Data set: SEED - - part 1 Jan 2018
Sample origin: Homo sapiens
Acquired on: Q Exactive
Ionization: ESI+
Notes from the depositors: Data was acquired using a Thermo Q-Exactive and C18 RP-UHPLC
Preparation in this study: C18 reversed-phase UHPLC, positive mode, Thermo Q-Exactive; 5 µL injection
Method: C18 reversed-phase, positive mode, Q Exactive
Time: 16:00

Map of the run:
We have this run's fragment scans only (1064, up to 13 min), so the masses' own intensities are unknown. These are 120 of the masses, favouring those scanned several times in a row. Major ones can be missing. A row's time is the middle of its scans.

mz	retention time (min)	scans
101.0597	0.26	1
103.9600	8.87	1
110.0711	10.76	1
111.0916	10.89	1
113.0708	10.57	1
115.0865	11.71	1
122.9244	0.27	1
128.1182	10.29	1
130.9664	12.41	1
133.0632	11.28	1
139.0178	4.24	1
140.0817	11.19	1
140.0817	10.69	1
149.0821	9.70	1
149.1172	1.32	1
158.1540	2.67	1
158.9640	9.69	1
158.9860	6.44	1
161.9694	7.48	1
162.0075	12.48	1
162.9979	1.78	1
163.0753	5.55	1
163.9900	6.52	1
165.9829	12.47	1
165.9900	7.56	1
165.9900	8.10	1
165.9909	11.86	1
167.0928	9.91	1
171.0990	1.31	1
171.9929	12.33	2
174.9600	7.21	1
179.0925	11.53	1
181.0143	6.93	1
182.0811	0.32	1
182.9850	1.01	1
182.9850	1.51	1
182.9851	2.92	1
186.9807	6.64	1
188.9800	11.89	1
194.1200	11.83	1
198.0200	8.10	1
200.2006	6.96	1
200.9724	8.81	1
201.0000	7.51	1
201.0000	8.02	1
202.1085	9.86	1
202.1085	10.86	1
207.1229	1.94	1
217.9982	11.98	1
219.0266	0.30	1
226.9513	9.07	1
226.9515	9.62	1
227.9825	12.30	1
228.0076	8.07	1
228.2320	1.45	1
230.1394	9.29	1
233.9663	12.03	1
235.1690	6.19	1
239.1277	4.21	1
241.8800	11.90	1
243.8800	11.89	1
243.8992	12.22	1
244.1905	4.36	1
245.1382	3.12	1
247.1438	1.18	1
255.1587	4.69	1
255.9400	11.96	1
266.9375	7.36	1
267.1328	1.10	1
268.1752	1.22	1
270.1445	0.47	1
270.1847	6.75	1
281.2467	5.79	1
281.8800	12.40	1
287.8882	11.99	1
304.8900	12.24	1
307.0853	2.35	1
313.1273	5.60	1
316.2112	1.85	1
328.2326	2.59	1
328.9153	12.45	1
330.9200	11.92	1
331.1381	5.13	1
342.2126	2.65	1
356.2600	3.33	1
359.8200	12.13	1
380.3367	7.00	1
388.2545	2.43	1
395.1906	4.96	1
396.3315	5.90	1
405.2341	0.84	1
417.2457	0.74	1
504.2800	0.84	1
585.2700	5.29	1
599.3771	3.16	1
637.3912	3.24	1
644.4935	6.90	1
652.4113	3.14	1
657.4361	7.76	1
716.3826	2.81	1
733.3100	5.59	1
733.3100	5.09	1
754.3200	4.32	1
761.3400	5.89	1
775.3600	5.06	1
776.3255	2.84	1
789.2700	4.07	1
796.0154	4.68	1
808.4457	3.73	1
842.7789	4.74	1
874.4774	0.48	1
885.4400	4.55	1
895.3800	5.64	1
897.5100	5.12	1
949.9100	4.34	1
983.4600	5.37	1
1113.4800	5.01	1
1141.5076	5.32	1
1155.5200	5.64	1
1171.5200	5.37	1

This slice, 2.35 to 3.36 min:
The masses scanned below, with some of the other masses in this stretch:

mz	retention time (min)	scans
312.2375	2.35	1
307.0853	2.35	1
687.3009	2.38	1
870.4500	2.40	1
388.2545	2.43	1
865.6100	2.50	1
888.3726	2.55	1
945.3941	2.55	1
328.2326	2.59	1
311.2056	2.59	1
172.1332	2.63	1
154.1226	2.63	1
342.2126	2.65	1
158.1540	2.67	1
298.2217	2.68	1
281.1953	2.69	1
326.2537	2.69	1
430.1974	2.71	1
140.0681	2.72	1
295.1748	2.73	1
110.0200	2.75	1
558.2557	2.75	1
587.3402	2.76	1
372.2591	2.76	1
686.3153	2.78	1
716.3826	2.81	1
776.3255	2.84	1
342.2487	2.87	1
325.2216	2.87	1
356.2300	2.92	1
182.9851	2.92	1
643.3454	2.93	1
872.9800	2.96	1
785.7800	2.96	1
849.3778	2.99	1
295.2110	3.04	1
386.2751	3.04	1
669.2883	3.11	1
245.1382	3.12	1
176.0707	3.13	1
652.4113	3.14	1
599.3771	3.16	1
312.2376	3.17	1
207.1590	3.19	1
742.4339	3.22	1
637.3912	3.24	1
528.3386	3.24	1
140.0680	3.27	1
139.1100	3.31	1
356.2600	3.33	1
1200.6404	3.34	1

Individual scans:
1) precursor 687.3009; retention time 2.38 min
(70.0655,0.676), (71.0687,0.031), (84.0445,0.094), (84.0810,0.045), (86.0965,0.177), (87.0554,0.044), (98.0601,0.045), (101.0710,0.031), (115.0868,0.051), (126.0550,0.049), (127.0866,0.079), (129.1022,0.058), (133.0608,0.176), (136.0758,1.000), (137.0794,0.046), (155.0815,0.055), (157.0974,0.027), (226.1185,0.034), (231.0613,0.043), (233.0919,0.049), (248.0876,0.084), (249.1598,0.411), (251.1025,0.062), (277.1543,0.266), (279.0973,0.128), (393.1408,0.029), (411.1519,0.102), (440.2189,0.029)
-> Ion C32H43N6O11+, likely [M+H]+ of C32H42N6O11; structure open.
Peak formulas, by exact mass:
  411.1519 = C17H23N4O8+
  277.1543 = C15H21N2O3+
  249.1598 = C14H21N2O2+
  248.0876 = C8H14N3O6+
  233.0919 = C12H13N2O3+
  155.0815 = C7H11N2O2+
  136.0758 = C8H10NO+
  133.0608 = C4H9N2O3+
  129.1022 = C6H13N2O+
  127.0866 = C6H11N2O+
  126.0550 = C6H8NO2+
  115.0868 = C5H11N2O+
  98.0601 = C5H8NO+
  87.0554 = C3H7N2O+
  86.0965 = C5H12N+
  84.0810 = C5H10N+
  84.0445 = C4H6NO+
  70.0655 = C4H8N+

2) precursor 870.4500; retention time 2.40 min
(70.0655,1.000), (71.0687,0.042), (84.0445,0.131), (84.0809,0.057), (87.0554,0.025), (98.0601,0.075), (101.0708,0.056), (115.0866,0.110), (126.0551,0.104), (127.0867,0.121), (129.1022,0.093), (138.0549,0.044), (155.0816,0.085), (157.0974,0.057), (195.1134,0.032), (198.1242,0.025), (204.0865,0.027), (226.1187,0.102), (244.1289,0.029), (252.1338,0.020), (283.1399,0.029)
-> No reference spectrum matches. No formula scored well. By mass alone: 126.0551 C6H8NO2+, 115.0866 C5H11N2O+, 101.0708 C4H9N2O+, 84.0809 C5H10N+, 84.0445 C4H6NO+, 70.0655 C4H8N+. Often a marker: 70.0655 (proline immonium); isomers are possible.

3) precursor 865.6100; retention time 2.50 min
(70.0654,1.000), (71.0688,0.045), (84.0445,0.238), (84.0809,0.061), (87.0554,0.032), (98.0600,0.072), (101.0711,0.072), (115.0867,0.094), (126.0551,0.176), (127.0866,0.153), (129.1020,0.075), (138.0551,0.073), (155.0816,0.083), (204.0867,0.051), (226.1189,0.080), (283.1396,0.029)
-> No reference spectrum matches. No formula scored well. By mass alone: 155.0816 C7H11N2O2+, 115.0867 C5H11N2O+, 101.0711 C4H9N2O+, 84.0809 C5H10N+, 84.0445 C4H6NO+, 70.0654 C4H8N+. Often a marker: 84.0445 (glutamate or glutamine fragment), 70.0654 (proline immonium); isomers are possible.

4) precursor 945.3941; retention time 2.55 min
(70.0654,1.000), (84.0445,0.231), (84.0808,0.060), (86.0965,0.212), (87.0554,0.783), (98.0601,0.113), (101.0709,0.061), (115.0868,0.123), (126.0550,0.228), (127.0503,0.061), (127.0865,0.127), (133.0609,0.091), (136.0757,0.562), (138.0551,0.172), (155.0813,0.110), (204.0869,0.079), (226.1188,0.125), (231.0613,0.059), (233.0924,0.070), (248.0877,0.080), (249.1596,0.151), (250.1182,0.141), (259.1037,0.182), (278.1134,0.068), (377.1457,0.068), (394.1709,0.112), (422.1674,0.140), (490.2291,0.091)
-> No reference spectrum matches. No formula scored well. By mass alone: 138.0551 C7H8NO2+, 127.0503 C5H7N2O2+, 115.0868 C5H11N2O+, 101.0709 C4H9N2O+, 87.0554 C3H7N2O+, 86.0965 C5H12N+, 84.0808 C5H10N+, 84.0445 C4H6NO+, 70.0654 C4H8N+. Often a marker: 86.0965 (leucine or isoleucine immonium), 84.0445 (glutamate or glutamine fragment), 70.0654 (proline immonium); isomers are possible.

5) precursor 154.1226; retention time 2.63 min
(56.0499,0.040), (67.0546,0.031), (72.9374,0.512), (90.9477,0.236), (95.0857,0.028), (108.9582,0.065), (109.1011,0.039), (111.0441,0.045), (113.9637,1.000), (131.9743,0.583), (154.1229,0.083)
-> The ion is C9H16NO+. Much of the strong signal is not assigned to this ion.

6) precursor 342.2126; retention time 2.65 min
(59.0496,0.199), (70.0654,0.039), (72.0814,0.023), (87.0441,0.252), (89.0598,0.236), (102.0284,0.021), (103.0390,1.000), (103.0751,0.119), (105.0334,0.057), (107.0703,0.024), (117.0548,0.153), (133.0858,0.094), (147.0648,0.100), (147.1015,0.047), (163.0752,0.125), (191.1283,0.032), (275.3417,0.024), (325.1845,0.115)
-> Ion C14H32NO8+, likely [M+NH4]+ of C14H28O8; structure open.
Ranked candidates for C14H28O8 [M+NH4]+:
  COCCOCCOCCOCCOCCOCC(=O)OC (19%)
  formylmethyl hexaethylene glycol, O=CCOCCOCCOCCOCCOCCOCCO (4%)
  COC(=O)CCOCCOCCOCCOCCOCCO (4%)
  not listed (73%)
Peak formulas, by exact mass:
  325.1845 = C14H29O8+ loss of NH3
  163.0752 = C10H11O2+
  147.1015 = C7H15O3+
  147.0648 = C6H11O4+
  133.0858 = C6H13O3+
  117.0548 = C5H9O3+
  105.0334 = C7H5O+
  103.0751 = C5H11O2+
  103.0390 = C4H7O3+
  89.0598 = C4H9O2+
  87.0441 = C4H7O2+
  59.0496 = C3H7O+

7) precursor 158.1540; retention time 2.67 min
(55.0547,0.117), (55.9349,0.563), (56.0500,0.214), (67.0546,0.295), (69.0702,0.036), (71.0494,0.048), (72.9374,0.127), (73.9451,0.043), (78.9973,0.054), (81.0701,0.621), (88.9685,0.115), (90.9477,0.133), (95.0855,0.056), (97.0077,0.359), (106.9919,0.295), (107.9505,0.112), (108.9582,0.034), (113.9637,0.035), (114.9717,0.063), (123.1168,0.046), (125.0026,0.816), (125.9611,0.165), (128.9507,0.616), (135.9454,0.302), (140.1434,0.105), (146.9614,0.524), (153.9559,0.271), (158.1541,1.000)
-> The ion is C9H20NO+. This scan alone may not settle the call. Much of the strong signal is not assigned to this ion.

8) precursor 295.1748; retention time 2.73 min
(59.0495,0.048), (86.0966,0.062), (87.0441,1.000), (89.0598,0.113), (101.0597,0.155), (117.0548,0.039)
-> Ion C13H27O7+, likely [M+H]+ of C13H26O7; structure open.
Peak formulas, by exact mass:
  101.0597 = C5H9O2+
  89.0598 = C4H9O2+
  87.0441 = C4H7O2+
  59.0495 = C3H7O+

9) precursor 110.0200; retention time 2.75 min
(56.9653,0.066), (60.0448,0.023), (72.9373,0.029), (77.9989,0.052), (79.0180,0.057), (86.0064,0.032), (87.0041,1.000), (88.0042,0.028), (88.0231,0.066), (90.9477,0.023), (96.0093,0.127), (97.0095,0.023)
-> Likely inorganic or metal-containing ion. This scan alone may not settle the call.

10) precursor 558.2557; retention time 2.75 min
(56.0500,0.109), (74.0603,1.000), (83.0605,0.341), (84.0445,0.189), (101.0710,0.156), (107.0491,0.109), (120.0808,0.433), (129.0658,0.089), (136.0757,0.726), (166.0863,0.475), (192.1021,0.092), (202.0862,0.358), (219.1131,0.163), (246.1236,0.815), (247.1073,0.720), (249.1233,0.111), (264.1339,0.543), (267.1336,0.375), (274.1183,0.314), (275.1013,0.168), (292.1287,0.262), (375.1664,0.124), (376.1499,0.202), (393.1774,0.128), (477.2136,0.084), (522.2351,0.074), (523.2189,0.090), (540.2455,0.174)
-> Ion C27H36N5O8+, likely [M+H]+ of C27H35N5O8; structure open. Class: Polypeptides.
Ranked candidates for C27H35N5O8 [M+H]+:
  CC(O)C(NC(=O)C(Cc1ccc(O)cc1)NC(=O)C(N)CCC(N)=O)C(=O)NC(Cc1ccccc1)C(=O)O (in silico) (21%)
  not listed (79%)
Peak formulas, by exact mass:
  540.2455 = C27H34N5O7+ loss of H2O
  523.2189 = C27H31N4O7+ loss of H2O + NH3
  522.2351 = C27H32N5O6+ loss of 2 H2O
  477.2136 = C26H29N4O5+
  393.1774 = C18H25N4O6+
  376.1499 = C18H22N3O6+
  375.1664 = C18H23N4O5+
  292.1287 = C14H18N3O4+
  274.1183 = C14H16N3O3+
  267.1336 = C13H19N2O4+
  264.1339 = C13H18N3O3+
  249.1233 = C13H17N2O3+
  247.1073 = C13H15N2O3+
  246.1236 = C13H16N3O2+
  219.1131 = C12H15N2O2+
  202.0862 = C12H12NO2+
  192.1021 = C11H14NO2+
  166.0863 = C9H12NO2+
  136.0757 = C8H10NO+
  129.0658 = C5H9N2O2+
  120.0808 = C8H10N+
  107.0491 = C7H7O+
  101.0710 = C4H9N2O+
  84.0445 = C4H6NO+
  83.0605 = C4H7N2+
  74.0603 = C3H8NO+
  56.0500 = C3H6N+

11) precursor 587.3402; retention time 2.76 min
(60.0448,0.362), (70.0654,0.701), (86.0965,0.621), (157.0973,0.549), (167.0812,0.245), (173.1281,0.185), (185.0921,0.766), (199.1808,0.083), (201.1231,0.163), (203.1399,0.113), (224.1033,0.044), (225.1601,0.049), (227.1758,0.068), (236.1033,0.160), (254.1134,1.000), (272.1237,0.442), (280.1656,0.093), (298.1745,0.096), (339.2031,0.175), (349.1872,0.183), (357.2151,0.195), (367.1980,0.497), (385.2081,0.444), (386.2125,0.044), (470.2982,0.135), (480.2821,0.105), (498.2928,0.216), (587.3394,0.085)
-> Ion C26H47N6O9+, likely [M+H]+ of C26H46N6O9; structure open. Class: Polypeptides.
Peak formulas, by exact mass:
  587.3394 = C26H47N6O9+ precursor
  498.2928 = C23H40N5O7+ loss of C3H7NO2
  480.2821 = C23H38N5O6+
  470.2982 = C22H40N5O6+
  385.2081 = C17H29N4O6+
  280.1656 = C14H22N3O3+
  272.1237 = C11H18N3O5+
  254.1134 = C11H16N3O4+
  236.1033 = C11H14N3O3+
  227.1758 = C12H23N2O2+
  225.1601 = C12H21N2O2+
  224.1033 = C10H14N3O3+
  203.1399 = C9H19N2O3+
  201.1231 = C9H17N2O3+
  199.1808 = C11H23N2O+
  185.0921 = C8H13N2O3+
  173.1281 = C8H17N2O2+
  167.0812 = C8H11N2O2+
  157.0973 = C7H13N2O2+
  86.0965 = C5H12N+
  70.0654 = C4H8N+
  60.0448 = C2H6NO+

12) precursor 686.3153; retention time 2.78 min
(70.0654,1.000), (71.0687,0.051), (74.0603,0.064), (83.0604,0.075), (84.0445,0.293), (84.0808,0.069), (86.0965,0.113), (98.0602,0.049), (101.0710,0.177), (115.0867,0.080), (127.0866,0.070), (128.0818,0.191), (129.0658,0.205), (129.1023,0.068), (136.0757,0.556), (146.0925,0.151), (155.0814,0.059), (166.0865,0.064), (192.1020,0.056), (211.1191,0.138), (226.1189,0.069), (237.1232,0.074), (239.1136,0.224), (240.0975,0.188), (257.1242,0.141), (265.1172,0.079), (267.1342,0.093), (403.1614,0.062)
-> Ion C32H44N7O10+, likely [M+H]+ of C32H43N7O10; structure open. Class: Polypeptides.
Ranked candidates for C32H43N7O10 [M+H]+:
  CC(O)C(NC(=O)C(Cc1ccc(O)cc1)NC(=O)C(CCC(N)=O)NC(=O)C(N)CCC(N)=O)C(=O)NC(Cc1ccccc1)C(=O)O (in silico) (21%)
  not listed (79%)
Peak formulas, by exact mass:
  240.0975 = C10H14N3O4+
  237.1232 = C12H17N2O3+
  226.1189 = C10H16N3O3+
  211.1191 = C9H15N4O2+
  192.1020 = C11H14NO2+
  166.0865 = C9H12NO2+
  155.0814 = C7H11N2O2+
  146.0925 = C5H12N3O2+
  136.0757 = C8H10NO+
  129.1023 = C6H13N2O+
  129.0658 = C5H9N2O2+
  128.0818 = C5H10N3O+
  127.0866 = C6H11N2O+
  115.0867 = C5H11N2O+
  101.0710 = C4H9N2O+
  98.0602 = C5H8NO+
  86.0965 = C5H12N+
  84.0808 = C5H10N+
  84.0445 = C4H6NO+
  83.0604 = C4H7N2+
  74.0603 = C3H8NO+
  70.0654 = C4H8N+

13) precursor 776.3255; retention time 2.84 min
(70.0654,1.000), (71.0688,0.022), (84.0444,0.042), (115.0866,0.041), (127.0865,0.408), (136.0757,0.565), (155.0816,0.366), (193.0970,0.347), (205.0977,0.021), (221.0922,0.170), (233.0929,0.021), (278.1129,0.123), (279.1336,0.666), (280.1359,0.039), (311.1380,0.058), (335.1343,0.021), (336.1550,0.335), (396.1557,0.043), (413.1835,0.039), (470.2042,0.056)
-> Ion C38H46N7O11+, likely [M+H]+ of C38H45N7O11; structure open. Class: Polypeptides.
Ranked candidates for C38H45N7O11 [M+H]+:
  NCC(=O)NC(Cc1ccc(O)cc1)C(=O)NCC(=O)NC(Cc1ccc(O)cc1)C(=O)NCC(=O)N1CCCC1C(=O)NC(Cc1ccc(O)cc1)C(=O)O (in silico) (18%)
  not listed (82%)
Peak formulas, by exact mass:
  311.1380 = C18H19N2O3+
  279.1336 = C14H19N2O4+
  278.1129 = C13H16N3O4+
  221.0922 = C11H13N2O3+
  193.0970 = C10H13N2O2+
  155.0816 = C7H11N2O2+
  136.0757 = C8H10NO+
  127.0865 = C6H11N2O+
  115.0866 = C5H11N2O+
  84.0444 = C4H6NO+
  70.0654 = C4H8N+

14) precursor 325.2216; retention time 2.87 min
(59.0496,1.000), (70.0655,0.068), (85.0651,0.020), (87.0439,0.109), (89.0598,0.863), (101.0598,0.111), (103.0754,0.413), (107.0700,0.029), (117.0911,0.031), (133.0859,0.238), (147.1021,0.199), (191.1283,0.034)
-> Ion C15H33O7+, likely [M+H]+ of C15H32O7; structure open. Class: Organooxygen compounds.
Ranked candidates for C15H32O7 [M+H]+:
  OCCCOCCCOCCCOCCOCCOCCO (in silico) (6%)
  CCOCCOCCOCCOCCOCCOCCOC (5%)
  COCCOCCCOCCOCCOCCOCCOC (in silico) (3%)
  not listed (86%)
Peak formulas, by exact mass:
  147.1021 = C7H15O3+
  133.0859 = C6H13O3+
  103.0754 = C5H11O2+
  101.0598 = C5H9O2+
  89.0598 = C4H9O2+
  87.0439 = C4H7O2+
  59.0496 = C3H7O+

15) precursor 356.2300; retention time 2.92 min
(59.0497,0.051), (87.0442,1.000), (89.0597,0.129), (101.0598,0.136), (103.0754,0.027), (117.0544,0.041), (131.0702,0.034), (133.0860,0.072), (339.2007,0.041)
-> Ion C15H34NO8+, likely [M+NH4]+ of C15H30O8; structure open.
Peak formulas, by exact mass:
  339.2007 = C15H31O8+ loss of NH3
  133.0860 = C6H13O3+
  117.0544 = C5H9O3+
  101.0598 = C5H9O2+
  89.0597 = C4H9O2+
  87.0442 = C4H7O2+
  59.0497 = C3H7O+

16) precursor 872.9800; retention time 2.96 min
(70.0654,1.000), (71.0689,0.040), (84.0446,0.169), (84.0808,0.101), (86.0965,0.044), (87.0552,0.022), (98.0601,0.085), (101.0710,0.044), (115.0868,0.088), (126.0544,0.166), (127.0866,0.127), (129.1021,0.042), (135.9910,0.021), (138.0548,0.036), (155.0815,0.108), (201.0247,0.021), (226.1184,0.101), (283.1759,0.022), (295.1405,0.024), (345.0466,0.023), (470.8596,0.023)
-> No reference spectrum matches. No formula scored well. By mass alone: 115.0868 C5H11N2O+, 84.0808 C5H10N+, 84.0446 C4H6NO+, 70.0654 C4H8N+. Often a marker: 84.0446 (glutamate or glutamine fragment), 70.0654 (proline immonium); isomers are possible.

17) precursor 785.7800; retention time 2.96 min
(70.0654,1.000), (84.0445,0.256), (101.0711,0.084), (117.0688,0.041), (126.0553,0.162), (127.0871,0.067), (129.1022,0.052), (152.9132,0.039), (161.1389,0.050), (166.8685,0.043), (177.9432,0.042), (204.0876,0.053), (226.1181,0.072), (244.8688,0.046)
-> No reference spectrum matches. No formula scored well. By mass alone: 127.0871 C6H11N2O+, 126.0553 C6H8NO2+, 101.0711 C4H9N2O+, 84.0445 C4H6NO+, 70.0654 C4H8N+. Often a marker: 84.0445 (glutamate or glutamine fragment), 70.0654 (proline immonium); isomers are possible.

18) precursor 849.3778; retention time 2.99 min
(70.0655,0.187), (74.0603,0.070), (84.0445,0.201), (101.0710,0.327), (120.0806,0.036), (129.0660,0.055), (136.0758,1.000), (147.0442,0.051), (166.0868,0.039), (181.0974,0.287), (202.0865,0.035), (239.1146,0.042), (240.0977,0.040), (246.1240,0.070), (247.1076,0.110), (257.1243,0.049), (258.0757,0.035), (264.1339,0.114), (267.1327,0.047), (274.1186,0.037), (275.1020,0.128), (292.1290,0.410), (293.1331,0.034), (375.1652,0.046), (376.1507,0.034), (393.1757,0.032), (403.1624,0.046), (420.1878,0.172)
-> The ion is C41H53N8O12+. Class: Polypeptides.
Peak formulas, by exact mass:
  275.1020 = C14H15N2O4+
  264.1339 = C13H18N3O3+
  247.1076 = C13H15N2O3+
  246.1240 = C13H16N3O2+
  239.1146 = C10H15N4O3+
  181.0974 = C9H13N2O2+
  147.0442 = C9H7O2+
  136.0758 = C8H10NO+
  129.0660 = C5H9N2O2+
  101.0710 = C4H9N2O+
  84.0445 = C4H6NO+
  74.0603 = C3H8NO+
  70.0655 = C4H8N+

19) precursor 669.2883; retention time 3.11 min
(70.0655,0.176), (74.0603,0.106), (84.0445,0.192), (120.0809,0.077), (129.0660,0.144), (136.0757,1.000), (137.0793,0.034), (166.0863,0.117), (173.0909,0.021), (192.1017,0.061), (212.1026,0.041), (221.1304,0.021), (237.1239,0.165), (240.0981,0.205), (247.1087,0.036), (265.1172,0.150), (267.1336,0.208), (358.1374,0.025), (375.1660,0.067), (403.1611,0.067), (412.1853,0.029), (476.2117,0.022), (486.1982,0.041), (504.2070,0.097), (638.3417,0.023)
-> Ion C32H41N6O10+, likely [M+H]+ of C32H40N6O10; structure open. Class: Polypeptides.
Ranked candidates for C32H40N6O10 [M+H]+:
  CC(O)C(NC(=O)C(Cc1ccc(O)cc1)NC(=O)C(CCC(N)=O)NC(=O)C1CCC(=O)N1)C(=O)NC(Cc1ccccc1)C(=O)O (in silico) (17%)
  NC(=O)CCC(NC(=O)C1CCC(=O)N1)C(=O)NC(Cc1ccc(O)cc1)C(=O)NC(CCO)C(=O)NC(Cc1ccccc1)C(=O)O (in silico) (3%)
  not listed (80%)
Peak formulas, by exact mass:
  504.2070 = C23H30N5O8+
  486.1982 = C23H28N5O7+
  267.1336 = C13H19N2O4+
  240.0981 = C10H14N3O4+
  237.1239 = C12H17N2O3+
  212.1026 = C9H14N3O3+
  192.1017 = C11H14NO2+
  166.0863 = C9H12NO2+
  136.0757 = C8H10NO+
  129.0660 = C5H9N2O2+
  120.0809 = C8H10N+
  84.0445 = C4H6NO+
  74.0603 = C3H8NO+
  70.0655 = C4H8N+

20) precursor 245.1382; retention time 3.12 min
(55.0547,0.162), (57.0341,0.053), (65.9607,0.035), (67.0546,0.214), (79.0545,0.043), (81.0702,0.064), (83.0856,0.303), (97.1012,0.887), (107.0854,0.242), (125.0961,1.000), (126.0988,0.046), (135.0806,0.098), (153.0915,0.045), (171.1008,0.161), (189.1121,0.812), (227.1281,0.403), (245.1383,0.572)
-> The ion is C12H21O5+.
Peak formulas, by exact mass:
  245.1383 = C12H21O5+ precursor
  227.1281 = C12H19O4+ loss of H2O
  189.1121 = C9H17O4+ loss of C3H4O
  171.1008 = C9H15O3+ loss of C3H6O2
  153.0915 = C9H13O2+ loss of C3H8O3
  135.0806 = C9H11O+
  125.0961 = C8H13O+
  107.0854 = C8H11+
  97.1012 = C7H13+
  83.0856 = C6H11+
  81.0702 = C6H9+
  79.0545 = C6H7+
  67.0546 = C5H7+
  57.0341 = C3H5O+
  55.0547 = C4H7+

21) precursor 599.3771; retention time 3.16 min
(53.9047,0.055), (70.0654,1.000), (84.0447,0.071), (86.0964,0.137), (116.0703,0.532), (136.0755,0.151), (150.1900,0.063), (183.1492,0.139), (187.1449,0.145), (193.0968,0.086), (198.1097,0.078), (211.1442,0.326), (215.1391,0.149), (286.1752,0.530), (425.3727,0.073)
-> Ion C28H51N6O8+, likely [M+H]+ of C28H50N6O8; structure open. Class: Polypeptides.
Peak formulas, by exact mass:
  425.3727 = C25H49N2O3+
  286.1752 = C13H24N3O4+
  215.1391 = C10H19N2O3+
  211.1442 = C11H19N2O2+
  198.1097 = C5H16N3O5+
  193.0968 = C10H13N2O2+
  187.1449 = C9H19N2O2+
  183.1492 = C10H19N2O+
  136.0755 = C8H10NO+
  116.0703 = C5H10NO2+
  86.0964 = C5H12N+
  84.0447 = C4H6NO+
  70.0654 = C4H8N+

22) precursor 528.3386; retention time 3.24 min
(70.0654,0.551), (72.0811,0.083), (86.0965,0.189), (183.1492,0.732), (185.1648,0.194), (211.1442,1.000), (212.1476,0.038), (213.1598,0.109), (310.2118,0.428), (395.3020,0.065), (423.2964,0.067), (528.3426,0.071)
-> Ion C25H46N5O7+, likely [M+H]+ of C25H45N5O7; structure open. Class: Polypeptides.
Peak formulas, by exact mass:
  528.3426 = C25H46N5O7+ precursor
  423.2964 = C22H39N4O4+
  310.2118 = C16H28N3O3+
  213.1598 = C11H21N2O2+
  211.1442 = C11H19N2O2+
  185.1648 = C10H21N2O+
  183.1492 = C10H19N2O+
  86.0965 = C5H12N+
  72.0811 = C4H10N+
  70.0654 = C4H8N+

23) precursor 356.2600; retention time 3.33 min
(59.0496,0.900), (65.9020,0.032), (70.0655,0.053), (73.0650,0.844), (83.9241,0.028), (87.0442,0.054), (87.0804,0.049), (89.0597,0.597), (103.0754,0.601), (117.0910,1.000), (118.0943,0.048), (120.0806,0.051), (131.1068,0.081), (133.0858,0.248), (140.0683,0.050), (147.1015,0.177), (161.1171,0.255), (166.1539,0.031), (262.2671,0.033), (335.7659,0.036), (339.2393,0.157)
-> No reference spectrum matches. No formula scored well. By mass alone: 131.1068 C7H15O2+, 120.0806 C8H10N+, 89.0597 C4H9O2+, 87.0442 C4H7O2+, 73.0650 C4H9O+, 70.0655 C4H8N+, 59.0496 C3H7O+. Often a marker: 89.0597 (polyethylene glycol unit); isomers are possible.

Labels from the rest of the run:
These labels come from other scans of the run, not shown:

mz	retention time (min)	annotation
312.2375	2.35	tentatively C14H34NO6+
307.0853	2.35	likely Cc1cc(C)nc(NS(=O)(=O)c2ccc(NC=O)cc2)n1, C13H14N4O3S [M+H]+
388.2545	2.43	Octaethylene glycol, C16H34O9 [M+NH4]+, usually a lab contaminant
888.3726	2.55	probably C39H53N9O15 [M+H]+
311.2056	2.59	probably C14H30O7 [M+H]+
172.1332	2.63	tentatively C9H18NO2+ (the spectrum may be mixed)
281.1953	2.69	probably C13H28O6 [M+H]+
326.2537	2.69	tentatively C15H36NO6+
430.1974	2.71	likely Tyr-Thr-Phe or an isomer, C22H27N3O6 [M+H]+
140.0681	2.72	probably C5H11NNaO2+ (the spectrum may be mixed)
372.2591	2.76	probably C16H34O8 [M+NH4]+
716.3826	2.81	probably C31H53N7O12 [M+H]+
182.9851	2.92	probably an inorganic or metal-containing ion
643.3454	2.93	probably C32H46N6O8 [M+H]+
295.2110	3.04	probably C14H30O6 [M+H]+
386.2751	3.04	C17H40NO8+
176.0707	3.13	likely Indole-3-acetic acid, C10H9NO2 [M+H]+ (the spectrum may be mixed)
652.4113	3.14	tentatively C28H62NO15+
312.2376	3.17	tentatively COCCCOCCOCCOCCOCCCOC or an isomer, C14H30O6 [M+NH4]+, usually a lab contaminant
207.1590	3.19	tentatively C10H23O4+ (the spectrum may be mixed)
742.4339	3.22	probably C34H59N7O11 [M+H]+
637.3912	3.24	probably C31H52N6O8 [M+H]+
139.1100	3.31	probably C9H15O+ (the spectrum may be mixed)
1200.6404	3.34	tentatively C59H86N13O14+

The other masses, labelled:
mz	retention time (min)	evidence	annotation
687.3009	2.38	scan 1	probably C32H42N6O11 [M+H]+
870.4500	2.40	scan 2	unlabelled
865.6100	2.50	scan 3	unlabelled
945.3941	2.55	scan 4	unlabelled
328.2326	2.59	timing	probably [M+NH4]+ of the molecule that gives 311.2056 (C14H30O7)
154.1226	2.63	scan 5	probably C9H16NO+ (the spectrum may be mixed)
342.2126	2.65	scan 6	probably C14H28O8 [M+NH4]+
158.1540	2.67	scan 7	probably C9H20NO+ (the spectrum may be mixed)
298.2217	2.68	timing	probably [M+NH4]+ of the molecule that gives 281.1953 (C13H28O6)
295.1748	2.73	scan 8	probably C13H26O7 [M+H]+
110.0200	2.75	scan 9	probably an inorganic or metal-containing ion
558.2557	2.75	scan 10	probably C27H35N5O8 [M+H]+
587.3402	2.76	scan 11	probably C26H46N6O9 [M+H]+
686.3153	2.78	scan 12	probably C32H43N7O10 [M+H]+
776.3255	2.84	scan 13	probably C38H45N7O11 [M+H]+
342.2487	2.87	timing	probably [M+NH4]+ of the molecule that gives 325.2216 (C15H32O7)
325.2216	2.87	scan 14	probably C15H32O7 [M+H]+
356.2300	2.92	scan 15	probably C15H30O8 [M+NH4]+
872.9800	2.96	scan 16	unlabelled
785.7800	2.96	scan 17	unlabelled
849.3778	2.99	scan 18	C41H53N8O12+
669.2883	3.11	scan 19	probably C32H40N6O10 [M+H]+
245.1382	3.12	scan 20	C12H21O5+
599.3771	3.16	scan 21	probably C28H50N6O8 [M+H]+
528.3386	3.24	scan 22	probably C25H45N5O7 [M+H]+
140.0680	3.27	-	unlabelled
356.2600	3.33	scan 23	unlabelled

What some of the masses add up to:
- At 2.59 min, 2 masses probably come from one molecule, C14H30O7: 311.2056 [M+H]+ and 328.2326 [M+NH4]+.
- At 2.69 min, 2 masses probably come from one molecule, C13H28O6: 281.1953 [M+H]+ and 298.2217 [M+NH4]+.
- At 2.87 min, 2 masses probably come from one molecule, C15H32O7: 325.2216 [M+H]+ and 342.2487 [M+NH4]+.